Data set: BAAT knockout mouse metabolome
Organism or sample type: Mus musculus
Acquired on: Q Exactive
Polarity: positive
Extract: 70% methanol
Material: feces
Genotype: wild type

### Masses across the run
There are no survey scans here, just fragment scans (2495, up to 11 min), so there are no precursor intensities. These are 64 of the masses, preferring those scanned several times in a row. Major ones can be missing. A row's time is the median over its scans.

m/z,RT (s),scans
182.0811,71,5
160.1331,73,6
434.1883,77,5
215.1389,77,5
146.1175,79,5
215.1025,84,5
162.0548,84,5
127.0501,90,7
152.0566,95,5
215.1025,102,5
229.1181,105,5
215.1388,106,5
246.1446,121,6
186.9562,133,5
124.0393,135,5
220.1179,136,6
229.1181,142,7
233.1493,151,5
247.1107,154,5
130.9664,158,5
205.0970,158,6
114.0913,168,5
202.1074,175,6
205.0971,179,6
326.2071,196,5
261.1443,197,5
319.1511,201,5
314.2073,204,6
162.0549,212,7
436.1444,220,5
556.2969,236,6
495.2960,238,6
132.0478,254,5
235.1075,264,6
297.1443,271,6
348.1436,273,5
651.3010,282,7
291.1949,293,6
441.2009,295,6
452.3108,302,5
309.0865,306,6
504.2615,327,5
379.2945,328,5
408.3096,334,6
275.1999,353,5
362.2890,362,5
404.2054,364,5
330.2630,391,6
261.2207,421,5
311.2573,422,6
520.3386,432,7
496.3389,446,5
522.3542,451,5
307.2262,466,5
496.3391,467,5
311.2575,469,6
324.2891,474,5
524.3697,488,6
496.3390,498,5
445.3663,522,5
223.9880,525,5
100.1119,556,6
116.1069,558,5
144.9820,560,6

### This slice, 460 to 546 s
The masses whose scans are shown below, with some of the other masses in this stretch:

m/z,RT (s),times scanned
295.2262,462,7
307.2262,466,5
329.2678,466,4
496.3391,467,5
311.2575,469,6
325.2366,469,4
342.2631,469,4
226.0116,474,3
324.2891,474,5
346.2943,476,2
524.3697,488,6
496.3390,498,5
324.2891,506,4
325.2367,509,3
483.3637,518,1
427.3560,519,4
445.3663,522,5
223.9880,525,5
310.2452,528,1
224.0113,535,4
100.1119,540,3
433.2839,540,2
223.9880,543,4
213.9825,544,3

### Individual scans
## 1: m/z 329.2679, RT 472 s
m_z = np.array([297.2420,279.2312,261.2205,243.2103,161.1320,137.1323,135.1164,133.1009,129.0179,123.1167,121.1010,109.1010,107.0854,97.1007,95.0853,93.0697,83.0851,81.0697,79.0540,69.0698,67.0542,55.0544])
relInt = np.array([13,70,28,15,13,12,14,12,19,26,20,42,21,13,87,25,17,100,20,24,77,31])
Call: C19H37O4+; most likely C19H36O4 as [M+H]+. No structure assigned. Estimated probability 0.87.
Fragment ions:
  297.2420: C18H33O3+ (loss of CH4O)
  279.2312: C18H31O2+
  261.2205: C18H29O+
  243.2103: C18H27+
  161.1320: C12H17+
  137.1323: C10H17+ (loss of C9H20O4)
  135.1164: C10H15+
  133.1009: C10H13+
  123.1167: C9H15+
  121.1010: C9H13+
  109.1010: C8H13+
  107.0854: C8H11+
  97.1007: C7H13+
  95.0853: C7H11+
  93.0697: C7H9+
  83.0851: C6H11+
  81.0697: C6H9+
  79.0540: C6H7+
  69.0698: C5H9+
  67.0542: C5H7+
  55.0544: C4H7+

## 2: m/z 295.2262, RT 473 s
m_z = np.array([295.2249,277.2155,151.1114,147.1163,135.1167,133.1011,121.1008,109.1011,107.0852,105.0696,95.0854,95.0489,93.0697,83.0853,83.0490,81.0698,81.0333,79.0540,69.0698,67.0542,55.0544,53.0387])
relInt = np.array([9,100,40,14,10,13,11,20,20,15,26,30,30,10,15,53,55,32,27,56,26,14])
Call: Composition C18H31O3+; not identified further. Estimated probability 1.00.
Fragment ions:
  295.2249: C18H31O3+ (precursor)
  277.2155: C18H29O2+ (loss of H2O)
  151.1114: C10H15O+ (loss of C8H16O2)
  147.1163: C11H15+ (loss of C7H16O3)
  135.1167: C10H15+ (loss of C8H16O3)
  133.1011: C10H13+ (loss of C8H18O3)
  121.1008: C9H13+ (loss of C9H18O3)
  109.1011: C8H13+ (loss of C10H18O3)
  107.0852: C8H11+ (loss of C10H20O3)
  105.0696: C8H9+ (loss of C10H22O3)
  95.0854: C7H11+
  95.0489: C6H7O+
  93.0697: C7H9+
  83.0853: C6H11+
  83.0490: C5H7O+
  81.0698: C6H9+
  81.0333: C5H5O+
  79.0540: C6H7+
  69.0698: C5H9+
  67.0542: C5H7+
  55.0544: C4H7+
  53.0387: C4H5+

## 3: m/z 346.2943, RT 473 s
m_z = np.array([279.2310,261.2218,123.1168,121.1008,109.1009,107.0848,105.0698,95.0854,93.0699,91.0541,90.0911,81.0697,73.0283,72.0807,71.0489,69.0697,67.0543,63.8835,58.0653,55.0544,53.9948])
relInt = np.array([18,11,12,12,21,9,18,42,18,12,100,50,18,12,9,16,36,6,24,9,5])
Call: Best ion formula, uncertain: C19H40NO4+. Estimated probability 0.89.
Fragment ions:
  279.2310: C18H31O2+
  261.2218: C18H29O+
  123.1168: C9H15+
  121.1008: C9H13+
  109.1009: C8H13+
  107.0848: C8H11+
  105.0698: C8H9+
  95.0854: C7H11+
  93.0699: C7H9+
  91.0541: C7H7+
  90.0911: C4H12NO+
  81.0697: C6H9+
  73.0283: C3H5O2+
  72.0807: C4H10N+
  71.0489: C4H7O+
  69.0697: C5H9+
  67.0543: C5H7+
  58.0653: C3H8N+
  55.0544: C4H7+

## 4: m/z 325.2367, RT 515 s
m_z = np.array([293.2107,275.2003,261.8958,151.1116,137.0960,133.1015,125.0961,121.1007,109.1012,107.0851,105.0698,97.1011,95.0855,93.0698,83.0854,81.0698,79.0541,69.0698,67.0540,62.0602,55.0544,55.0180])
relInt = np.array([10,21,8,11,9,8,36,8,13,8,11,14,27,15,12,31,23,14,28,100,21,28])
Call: C19H33O4+; most likely C19H32O4 as [M+H]+. No structure assigned. Estimated probability 0.80.
Fragment ions:
  293.2107: C18H29O3+ (loss of CH4O)
  275.2003: C18H27O2+
  151.1116: C10H15O+ (loss of C9H18O3)
  137.0960: C9H13O+ (loss of C10H20O3)
  133.1015: C10H13+ (loss of C9H20O4)
  125.0961: C8H13O+
  121.1007: C9H13+
  109.1012: C8H13+
  107.0851: C8H11+
  105.0698: C8H9+
  97.1011: C7H13+
  95.0855: C7H11+
  93.0698: C7H9+
  83.0854: C6H11+
  81.0698: C6H9+
  79.0541: C6H7+
  69.0698: C5H9+
  67.0540: C5H7+
  55.0544: C4H7+
  55.0180: C3H3O+

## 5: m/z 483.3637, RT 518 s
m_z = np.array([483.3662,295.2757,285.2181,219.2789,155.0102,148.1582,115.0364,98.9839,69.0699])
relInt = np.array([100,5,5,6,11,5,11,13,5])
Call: Best ion formula, uncertain: C24H53NO6P+. What was isolated is the M+1 isotope of that ion.

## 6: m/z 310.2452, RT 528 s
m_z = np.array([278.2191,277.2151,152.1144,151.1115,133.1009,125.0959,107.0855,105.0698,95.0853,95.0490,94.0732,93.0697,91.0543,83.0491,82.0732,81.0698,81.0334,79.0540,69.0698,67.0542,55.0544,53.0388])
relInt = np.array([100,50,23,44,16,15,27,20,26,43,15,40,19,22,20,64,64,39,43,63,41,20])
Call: Composition C19H33O3+; not identified further. What was isolated is the M+1 isotope of that ion. Estimated probability 0.95.

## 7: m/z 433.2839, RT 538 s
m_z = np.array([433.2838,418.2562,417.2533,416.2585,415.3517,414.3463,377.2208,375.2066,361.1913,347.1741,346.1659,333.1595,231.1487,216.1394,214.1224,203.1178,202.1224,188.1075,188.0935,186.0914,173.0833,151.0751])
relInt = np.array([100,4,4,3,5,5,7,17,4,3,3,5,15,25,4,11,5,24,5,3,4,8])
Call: Composition C28H37N2O2+; not identified further. Estimated probability 0.98. Class: Quinolines and derivatives.
Fragment ions:
  433.2838: C28H37N2O2+ (precursor)
  417.2533: C27H33N2O2+ (loss of CH4)
  416.2585: C28H34NO2+ (loss of NH3)
  377.2208: C24H29N2O2+ (loss of C4H8)
  375.2066: C24H27N2O2+ (loss of C4H10)
  361.1913: C23H25N2O2+ (loss of C5H12)
  347.1741: C22H23N2O2+ (loss of C6H14)
  333.1595: C21H21N2O2+ (loss of C7H16)
  231.1487: C14H19N2O+
  214.1224: C14H16NO+
  203.1178: C12H15N2O+
  202.1224: C13H16NO+
  188.1075: C12H14NO+
  188.0935: C11H12N2O+•
  186.0914: C12H12NO+
  173.0833: C11H11NO+•
  151.0751: C9H11O2+

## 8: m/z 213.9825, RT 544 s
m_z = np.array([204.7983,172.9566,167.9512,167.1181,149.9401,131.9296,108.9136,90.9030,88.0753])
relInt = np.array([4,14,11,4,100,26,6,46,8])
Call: Likely inorganic or metal-containing ion. Estimated probability 0.80.

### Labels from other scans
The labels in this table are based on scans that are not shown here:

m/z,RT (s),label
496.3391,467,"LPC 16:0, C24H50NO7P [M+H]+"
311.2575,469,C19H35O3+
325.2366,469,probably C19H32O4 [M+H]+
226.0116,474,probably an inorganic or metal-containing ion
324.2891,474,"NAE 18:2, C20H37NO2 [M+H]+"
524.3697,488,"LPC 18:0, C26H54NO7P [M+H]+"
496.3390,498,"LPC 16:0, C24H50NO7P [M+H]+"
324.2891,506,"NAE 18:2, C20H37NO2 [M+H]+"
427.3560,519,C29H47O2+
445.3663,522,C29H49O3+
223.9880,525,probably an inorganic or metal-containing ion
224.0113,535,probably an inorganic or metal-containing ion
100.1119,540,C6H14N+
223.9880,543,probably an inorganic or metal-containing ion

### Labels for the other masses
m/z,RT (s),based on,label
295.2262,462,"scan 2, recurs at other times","C18H31O3+ (perhaps background, or a peak's tail)"
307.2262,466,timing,probably [M+H-H2O]+ of the molecule that gives 325.2366 (C19H32O4)
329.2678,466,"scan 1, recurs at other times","probably C19H36O4 [M+H]+ (perhaps background, or a peak's tail)"
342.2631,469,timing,probably [M+NH4]+ of the molecule that gives 325.2366 (C19H32O4)
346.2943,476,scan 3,tentatively C19H40NO4+
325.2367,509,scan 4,probably C19H32O4 [M+H]+
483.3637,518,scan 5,perhaps an isotope peak of C24H53NO6P+
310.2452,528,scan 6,perhaps an isotope peak of C19H33O3+
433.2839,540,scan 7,C28H37N2O2+
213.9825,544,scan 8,probably an inorganic or metal-containing ion

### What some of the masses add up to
- At 469 s, 3 masses probably come from one molecule, C19H32O4: 325.2366 [M+H]+, 342.2631 [M+NH4]+ and 307.2262 [M+H-H2O]+.